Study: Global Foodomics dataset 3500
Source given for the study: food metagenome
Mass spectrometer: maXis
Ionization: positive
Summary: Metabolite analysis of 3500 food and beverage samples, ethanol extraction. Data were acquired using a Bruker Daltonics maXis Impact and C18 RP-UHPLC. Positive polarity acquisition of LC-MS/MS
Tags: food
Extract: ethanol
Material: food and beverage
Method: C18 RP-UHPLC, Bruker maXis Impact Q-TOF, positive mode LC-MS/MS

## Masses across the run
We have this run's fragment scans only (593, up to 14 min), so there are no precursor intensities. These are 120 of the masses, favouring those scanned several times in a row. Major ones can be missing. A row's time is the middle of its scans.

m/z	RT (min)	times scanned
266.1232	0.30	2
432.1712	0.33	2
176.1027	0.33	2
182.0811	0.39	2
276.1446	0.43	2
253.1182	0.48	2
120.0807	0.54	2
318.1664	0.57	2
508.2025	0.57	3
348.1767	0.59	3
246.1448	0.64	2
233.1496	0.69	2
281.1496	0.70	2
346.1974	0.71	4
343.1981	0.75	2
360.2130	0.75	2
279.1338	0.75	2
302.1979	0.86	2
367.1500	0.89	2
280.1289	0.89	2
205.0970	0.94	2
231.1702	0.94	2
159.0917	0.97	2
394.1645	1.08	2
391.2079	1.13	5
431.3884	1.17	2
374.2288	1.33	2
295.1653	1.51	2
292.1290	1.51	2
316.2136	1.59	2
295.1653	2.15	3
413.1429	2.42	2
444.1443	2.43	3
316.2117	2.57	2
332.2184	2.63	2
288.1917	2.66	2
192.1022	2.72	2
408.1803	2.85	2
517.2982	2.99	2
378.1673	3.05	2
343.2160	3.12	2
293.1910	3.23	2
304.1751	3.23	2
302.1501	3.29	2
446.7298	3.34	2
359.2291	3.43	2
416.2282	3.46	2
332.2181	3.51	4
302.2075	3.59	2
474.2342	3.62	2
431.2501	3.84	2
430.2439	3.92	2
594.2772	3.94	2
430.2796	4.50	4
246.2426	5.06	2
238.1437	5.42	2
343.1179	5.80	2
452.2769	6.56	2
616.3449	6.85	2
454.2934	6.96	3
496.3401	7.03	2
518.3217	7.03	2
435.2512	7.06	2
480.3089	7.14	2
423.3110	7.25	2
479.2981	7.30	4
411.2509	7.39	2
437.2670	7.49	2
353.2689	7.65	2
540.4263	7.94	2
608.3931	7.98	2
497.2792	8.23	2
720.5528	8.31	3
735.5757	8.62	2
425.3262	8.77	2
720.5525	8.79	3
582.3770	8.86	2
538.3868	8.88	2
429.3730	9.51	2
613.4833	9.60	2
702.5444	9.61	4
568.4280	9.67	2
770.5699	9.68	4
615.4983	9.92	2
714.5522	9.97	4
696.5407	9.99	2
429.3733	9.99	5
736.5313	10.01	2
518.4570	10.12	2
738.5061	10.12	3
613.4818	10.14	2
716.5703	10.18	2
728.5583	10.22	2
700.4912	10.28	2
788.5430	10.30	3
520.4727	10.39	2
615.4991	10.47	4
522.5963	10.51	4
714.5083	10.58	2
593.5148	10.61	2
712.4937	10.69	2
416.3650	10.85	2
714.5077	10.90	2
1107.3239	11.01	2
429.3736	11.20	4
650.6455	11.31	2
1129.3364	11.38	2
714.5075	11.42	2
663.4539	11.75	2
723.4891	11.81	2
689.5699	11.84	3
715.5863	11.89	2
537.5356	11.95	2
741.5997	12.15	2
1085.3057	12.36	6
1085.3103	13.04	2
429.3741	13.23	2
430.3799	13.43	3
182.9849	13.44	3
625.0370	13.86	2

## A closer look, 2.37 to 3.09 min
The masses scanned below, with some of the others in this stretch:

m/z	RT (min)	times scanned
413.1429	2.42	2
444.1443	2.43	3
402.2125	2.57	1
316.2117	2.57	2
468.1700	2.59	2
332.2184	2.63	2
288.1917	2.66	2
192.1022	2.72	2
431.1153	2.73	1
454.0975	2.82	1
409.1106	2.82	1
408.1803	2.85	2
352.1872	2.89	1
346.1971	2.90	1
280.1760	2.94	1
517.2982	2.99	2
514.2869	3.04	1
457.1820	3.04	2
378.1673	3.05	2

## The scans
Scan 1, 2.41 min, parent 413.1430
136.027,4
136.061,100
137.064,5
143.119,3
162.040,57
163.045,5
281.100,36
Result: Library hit: N6-Threonylcarbamoyladenosine; C15H20N6O8; [M+H]+; CC(O)C(NC(=O)Nc1ncnc2c1ncn2C1OC(CO)C(O)C1O)C(=O)O. (Nucleosides, nucleotides, and analogues > Purine nucleosides).
Peak assignments:
  281.100 = C10H13N6O4+ from *n1cnc2c(NC(=O)NC(C(=O)O)C(C)O)ncnc21
  162.040 = C5H8NO5+

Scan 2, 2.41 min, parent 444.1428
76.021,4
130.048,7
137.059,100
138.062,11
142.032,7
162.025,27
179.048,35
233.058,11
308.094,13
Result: C18H25N3O8S, [M+H]+, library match (level 2). SMILES COc1cc(CNC(CCC(=O)NC(CS)C(=O)NCC(=O)O)C(=O)O)ccc1O.
Peak assignments:
  308.094 = C15H18NO4S+
  179.048 = C5H11N2O3S+ from *NC(CS)C(=O)NCC(=O)O
  162.025 = C8H6N2S+•
  142.032 = C6H8NOS+
  137.059 = C8H9O2+ from *Cc1ccc(O)c(OC)c1
  76.021 = C2H6NS+

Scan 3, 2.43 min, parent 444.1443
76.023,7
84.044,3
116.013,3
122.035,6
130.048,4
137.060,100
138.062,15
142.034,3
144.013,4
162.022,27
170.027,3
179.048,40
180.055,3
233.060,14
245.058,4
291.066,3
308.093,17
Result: C18H25N3O8S, [M+H]+, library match (level 2). SMILES COc1cc(CNC(CCC(=O)NC(CS)C(=O)NCC(=O)O)C(=O)O)ccc1O.
Peak assignments:
  291.066 = C10H15N2O6S+ from *C(CCC(=O)NC(CS)C(=O)NCC(=O)O)C(=O)O
  179.048 = C5H11N2O3S+ from *NC(CS)C(=O)NCC(=O)O
  170.027 = C7H8NO2S+
  162.022 = C5H8NO3S+ from *C(CS)C(=O)NCC(=O)O
  142.034 = C2H8NO6+
  137.060 = C8H9O2+ from *Cc1ccc(O)c(OC)c1
  122.035 = C5H4N3O+
  84.044 = C4H6NO+

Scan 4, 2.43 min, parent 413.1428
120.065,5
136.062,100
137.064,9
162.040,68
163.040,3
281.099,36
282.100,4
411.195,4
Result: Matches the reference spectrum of N6-Threonylcarbamoyladenosine. Formula C15H20N6O8, ion [M+H]+, structure CC(O)C(NC(=O)Nc1ncnc2c1ncn2C1OC(CO)C(O)C1O)C(=O)O. Compound class: Nucleosides, nucleotides, and analogues / Purine nucleosides.
Peak assignments:
  281.099 = C10H13N6O4+ from *n1cnc2c(NC(=O)NC(C(=O)O)C(C)O)ncnc21
  163.040 = C9H7O3+
  136.062 = C5H6N5+ protonated adenine
  120.065 = C4H10NO3+ from *NC(C(=O)O)C(C)O

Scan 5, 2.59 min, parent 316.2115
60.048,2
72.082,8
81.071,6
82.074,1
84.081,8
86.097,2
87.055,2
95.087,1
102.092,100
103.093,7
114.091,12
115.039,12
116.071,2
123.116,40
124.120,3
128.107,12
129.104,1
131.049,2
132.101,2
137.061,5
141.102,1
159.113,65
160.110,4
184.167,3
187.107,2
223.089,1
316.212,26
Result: Likely formula C16H29NO5 ([M+H]+, ion C16H30NO5+). This scan alone may not settle the call.
Peak assignments:
  316.212 = precursor
  137.061 = C8H9O2+
  128.107 = C7H14NO+
  123.116 = C9H15+
  115.039 = C5H7O3+
  114.091 = C6H12NO+
  102.092 = C5H12NO+
  84.081 = C5H10N+
Ranked candidates for C16H29NO5 [M+H]+:
  COC(=O)CCC(=O)OCCN1C(C)(C)CC(O)CC1(C)C (17%)
  COC(=O)CCC(=O)OC1CC(C)(C)N(CCO)C(C)(C)C1 (in silico) (4%)
  none of these (79%)

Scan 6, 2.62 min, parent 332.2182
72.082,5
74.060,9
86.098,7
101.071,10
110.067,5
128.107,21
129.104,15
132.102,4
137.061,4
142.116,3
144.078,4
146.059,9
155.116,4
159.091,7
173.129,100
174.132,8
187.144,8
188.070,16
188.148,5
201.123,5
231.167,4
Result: Likely formula C15H29N3O5 ([M+H]+, ion C15H30N3O5+).
Peak assignments:
  201.123 = C9H17N2O3+
  187.144 = C9H19N2O2+
  173.129 = C8H17N2O2+
  159.091 = C10H11N2+
  146.059 = C9H8NO+
  128.107 = C7H14NO+
  101.071 = C4H9N2O+
  74.060 = C3H8NO+
Ranked candidates for C15H29N3O5 [M+H]+:
  Thr-Val-Leu, CC(C)CC(NC(=O)C(NC(=O)C(N)C(C)O)C(C)C)C(=O)O (13%)
  Thr-Val-Ile, CCC(C)C(NC(=O)C(NC(=O)C(N)C(C)O)C(C)C)C(=O)O (7%)
  none of these (80%)

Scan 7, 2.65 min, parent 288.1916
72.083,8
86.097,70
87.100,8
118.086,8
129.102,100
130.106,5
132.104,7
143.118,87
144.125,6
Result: Likely formula C13H25N3O4 ([M+H]+, ion C13H26N3O4+).
Peak assignments:
  143.118 = C7H15N2O+
  129.102 = C6H13N2O+
  118.086 = C5H12NO2+
  86.097 = C5H12N+
Ranked candidates for C13H25N3O4 [M+H]+:
  Gly-Ile-Val, CCC(C)C(NC(=O)CN)C(=O)NC(C(=O)O)C(C)C (7%)
  Gly-Val-Ile, CCC(C)C(NC(=O)C(NC(=O)CN)C(C)C)C(=O)O (6%)
  none of these (87%)

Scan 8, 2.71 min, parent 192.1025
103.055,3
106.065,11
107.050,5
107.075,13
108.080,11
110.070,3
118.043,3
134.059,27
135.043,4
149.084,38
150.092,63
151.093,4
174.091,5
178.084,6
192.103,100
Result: Composition C11H14NO2+; not identified further. Class: Pyridines and derivatives.
Peak assignments:
  192.103 = precursor
  174.091 = C11H12NO+ (loss of H2O)
  150.092 = C9H12NO+ (loss of C2H2O)
  149.084 = C9H11NO+•
  135.043 = C8H7O2+ (loss of C3H7N)
  108.080 = C7H10N+ (loss of C4H4O2)
  107.050 = C7H7O+ (loss of C4H7NO)
  106.065 = C7H8N+ (loss of C4H6O2)
  103.055 = C8H7+ (loss of C3H7NO2)

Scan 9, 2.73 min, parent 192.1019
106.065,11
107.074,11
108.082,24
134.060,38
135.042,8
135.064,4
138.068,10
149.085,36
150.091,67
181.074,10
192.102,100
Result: Composition C11H14NO2+; not identified further. Class: Pyridines and derivatives.
Peak assignments:
  192.102 = precursor
  150.091 = C9H12NO+ (loss of C2H2O)
  138.068 = C8H10O2+•
  134.060 = C8H8NO+ (loss of C3H6O)
  108.082 = C7H10N+ (loss of C4H4O2)
  106.065 = C7H8N+ (loss of C4H6O2)

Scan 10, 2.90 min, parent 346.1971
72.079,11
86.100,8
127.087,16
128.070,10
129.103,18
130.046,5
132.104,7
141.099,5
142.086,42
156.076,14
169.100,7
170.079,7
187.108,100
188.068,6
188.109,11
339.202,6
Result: [M+H]+ of C15H27N3O6; a weak lead is Asp-Val-Leu, CC(C)CC(NC(=O)C(NC(=O)C(N)CC(=O)O)C(C)C)C(=O)O or something close to it. Class: Polypeptides.
Peak assignments:
  187.108 = C8H15N2O3+
  169.100 = C13H13+
  156.076 = C6H10N3O2+
  142.086 = C7H12NO2+
  129.103 = C6H13N2O+
  128.070 = C6H10NO2+
  127.087 = C6H11N2O+
Ranked candidates for C15H27N3O6 [M+H]+:
  Asp-Val-Leu, CC(C)CC(NC(=O)C(NC(=O)C(N)CC(=O)O)C(C)C)C(=O)O (17%)
  Asp-Val-Ile, CCC(C)C(NC(=O)C(NC(=O)C(N)CC(=O)O)C(C)C)C(=O)O (8%)
  none of these (75%)

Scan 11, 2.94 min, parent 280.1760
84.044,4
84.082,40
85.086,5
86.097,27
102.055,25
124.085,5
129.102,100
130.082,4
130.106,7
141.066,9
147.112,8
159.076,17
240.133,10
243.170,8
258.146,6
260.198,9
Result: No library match. No formula scored well. Small ions: 102.055 C4H8NO2+, 86.097 C5H12N+.

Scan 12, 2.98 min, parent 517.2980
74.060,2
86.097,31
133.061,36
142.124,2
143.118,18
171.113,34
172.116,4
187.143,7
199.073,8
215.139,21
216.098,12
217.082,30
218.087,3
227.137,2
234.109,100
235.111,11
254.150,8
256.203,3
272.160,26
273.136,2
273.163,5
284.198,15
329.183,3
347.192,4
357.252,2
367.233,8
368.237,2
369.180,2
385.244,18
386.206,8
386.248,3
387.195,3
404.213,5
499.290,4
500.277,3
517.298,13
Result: Likely formula C22H40N6O8 ([M+H]+, ion C22H41N6O8+). This scan alone may not settle the call.
Peak assignments:
  517.298 = precursor
  404.213 = C16H30N5O7+
  385.244 = C18H33N4O5+
  347.192 = C14H27N4O6+
  284.198 = C14H26N3O3+
  272.160 = C12H22N3O4+
  254.150 = C12H20N3O3+
  234.109 = C8H16N3O5+
  217.082 = C8H13N2O5+
  216.098 = C8H14N3O4+
  215.139 = C10H19N2O3+
  199.073 = C9H7N6+
  171.113 = C8H15N2O2+
  143.118 = C7H15N2O+
  133.061 = C4H9N2O3+
  86.097 = C5H12N+

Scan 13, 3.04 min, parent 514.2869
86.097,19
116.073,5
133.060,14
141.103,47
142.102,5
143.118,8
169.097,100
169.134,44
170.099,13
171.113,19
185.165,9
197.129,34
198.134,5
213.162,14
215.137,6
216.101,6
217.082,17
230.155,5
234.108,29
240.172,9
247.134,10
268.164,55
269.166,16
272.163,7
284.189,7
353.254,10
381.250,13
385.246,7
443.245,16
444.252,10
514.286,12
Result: Likely formula C23H39N5O8 ([M+H]+, ion C23H40N5O8+).
Peak assignments:
  514.286 = precursor
  385.246 = C18H33N4O5+
  247.134 = C15H19O3+
  234.108 = C8H16N3O5+
  230.155 = C15H20NO+
  217.082 = C8H13N2O5+
  197.129 = C10H17N2O2+
  185.165 = C10H21N2O+
  171.113 = C8H15N2O2+
  169.134 = C9H17N2O+
  169.097 = C8H13N2O2+
  143.118 = C7H15N2O+
  133.060 = C4H9N2O3+
  86.097 = C5H12N+
Ranked candidates for C23H39N5O8 [M+H]+:
  CCCC(NC(=O)C1CCCN1C(=O)C(C)N)C(=O)NC(CC(C)C)C(=O)NC(CC(=O)O)C(=O)O (in silico) (9%)
  CC(N)C(=O)N1CCCC1C(=O)NC(C(=O)NC(CCC(=O)O)C(=O)NC(C(=O)O)C(C)C)C(C)C (in silico) (8%)
  none of these (83%)

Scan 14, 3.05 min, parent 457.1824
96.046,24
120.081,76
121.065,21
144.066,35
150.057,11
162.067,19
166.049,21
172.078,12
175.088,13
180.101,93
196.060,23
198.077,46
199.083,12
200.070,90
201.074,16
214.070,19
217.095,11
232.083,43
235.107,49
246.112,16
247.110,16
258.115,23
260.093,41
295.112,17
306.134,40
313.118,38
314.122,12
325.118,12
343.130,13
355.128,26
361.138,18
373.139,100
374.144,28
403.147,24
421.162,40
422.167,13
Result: Likely formula C20H28N2O10 ([M+H]+, ion C20H29N2O10+). Class: Carboxylic acids and derivatives.
Peak assignments:
  421.162 = C20H25N2O8+ (loss of 2 H2O)
  403.147 = C17H25NO10+•
  373.139 = C19H21N2O6+
  361.138 = C18H21N2O6+
  355.128 = C19H19N2O5+
  343.130 = C18H19N2O5+
  325.118 = C18H17N2O4+
  313.118 = C17H17N2O4+
  306.134 = C16H20NO5+
  295.112 = C10H19N2O8+
  260.093 = C14H14NO4+
  258.115 = C18H14N2+•
  246.112 = C14H16NO3+
  235.107 = C12H15N2O3+
  214.070 = C9H12NO5+
  200.070 = C12H10NO2+
  196.060 = C9H10NO4+
  180.101 = C10H14NO2+
  162.067 = C10H10O2+•
  144.066 = C6H10NO3+
  121.065 = C8H9O+
  120.081 = C8H10N+
Ranked candidates for C20H28N2O10 [M+H]+:
  COC(=O)C(Cc1ccccc1)NC(=O)C(CC(=O)O)NCC(=O)C(O)C(O)C(O)CO (in silico) (17%)
  COC(=O)C(Cc1ccccc1)NC(=O)C(N)CC(=O)OC(C=O)C(O)C(O)C(O)CO (5%)
  COC(=O)C(Cc1ccccc1)NC(=O)C(N)CC(=O)OCC(=O)C(O)C(O)C(O)CO (3%)
  none of these (75%)

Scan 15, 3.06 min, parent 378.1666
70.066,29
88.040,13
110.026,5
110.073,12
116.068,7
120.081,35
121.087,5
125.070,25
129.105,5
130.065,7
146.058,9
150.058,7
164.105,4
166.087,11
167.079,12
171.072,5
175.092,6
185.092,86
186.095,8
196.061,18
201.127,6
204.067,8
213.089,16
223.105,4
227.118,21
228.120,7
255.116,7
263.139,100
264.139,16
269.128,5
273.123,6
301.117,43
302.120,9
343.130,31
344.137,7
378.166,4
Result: [M+H]+ of C18H23N3O6; a weak lead is Asp-Pro-Phe, NC(CC(=O)O)C(=O)N1CCCC1C(=O)NC(Cc1ccccc1)C(=O)O or something close to it. Class: Polypeptides.
Peak assignments:
  378.166 = precursor
  343.130 = C18H19N2O5+ (loss of H2O + NH3)
  301.117 = C16H17N2O4+ (loss of C2H7NO2)
  273.123 = C15H17N2O3+
  269.128 = C16H17N2O2+
  263.139 = C14H19N2O3+
  227.118 = C14H15N2O+
  204.067 = C11H10NO3+
  201.127 = C14H17O+
  196.061 = C9H10NO4+
  185.092 = C8H13N2O3+
  130.065 = C9H8N+
  125.070 = C6H9N2O+
  120.081 = C8H10N+
  88.040 = C3H6NO2+
  70.066 = C4H8N+

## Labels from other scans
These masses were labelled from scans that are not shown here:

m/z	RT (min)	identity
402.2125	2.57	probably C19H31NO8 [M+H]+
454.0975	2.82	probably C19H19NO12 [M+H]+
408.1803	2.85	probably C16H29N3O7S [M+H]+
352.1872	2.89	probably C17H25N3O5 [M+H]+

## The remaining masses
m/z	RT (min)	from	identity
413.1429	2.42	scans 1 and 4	putatively N6-Threonylcarbamoyladenosine, C15H20N6O8 [M+H]+
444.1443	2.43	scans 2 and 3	putatively COc1cc(CNC(CCC(=O)NC(CS)C(=O)NCC(=O)O)C(=O)O)ccc1O, C18H25N3O8S [M+H]+
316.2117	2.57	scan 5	probably C16H29NO5 [M+H]+
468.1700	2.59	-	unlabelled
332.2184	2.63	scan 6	probably C15H29N3O5 [M+H]+
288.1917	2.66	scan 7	probably C13H25N3O4 [M+H]+
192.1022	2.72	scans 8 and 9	C11H14NO2+
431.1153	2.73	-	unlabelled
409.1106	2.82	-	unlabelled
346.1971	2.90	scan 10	tentatively Asp-Val-Leu or an isomer, C15H27N3O6 [M+H]+
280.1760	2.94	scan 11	unlabelled
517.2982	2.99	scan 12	probably C22H40N6O8 [M+H]+
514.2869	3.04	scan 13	probably C23H39N5O8 [M+H]+
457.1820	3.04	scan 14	probably C20H28N2O10 [M+H]+
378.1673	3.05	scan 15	tentatively Asp-Pro-Phe or an isomer, C18H23N3O6 [M+H]+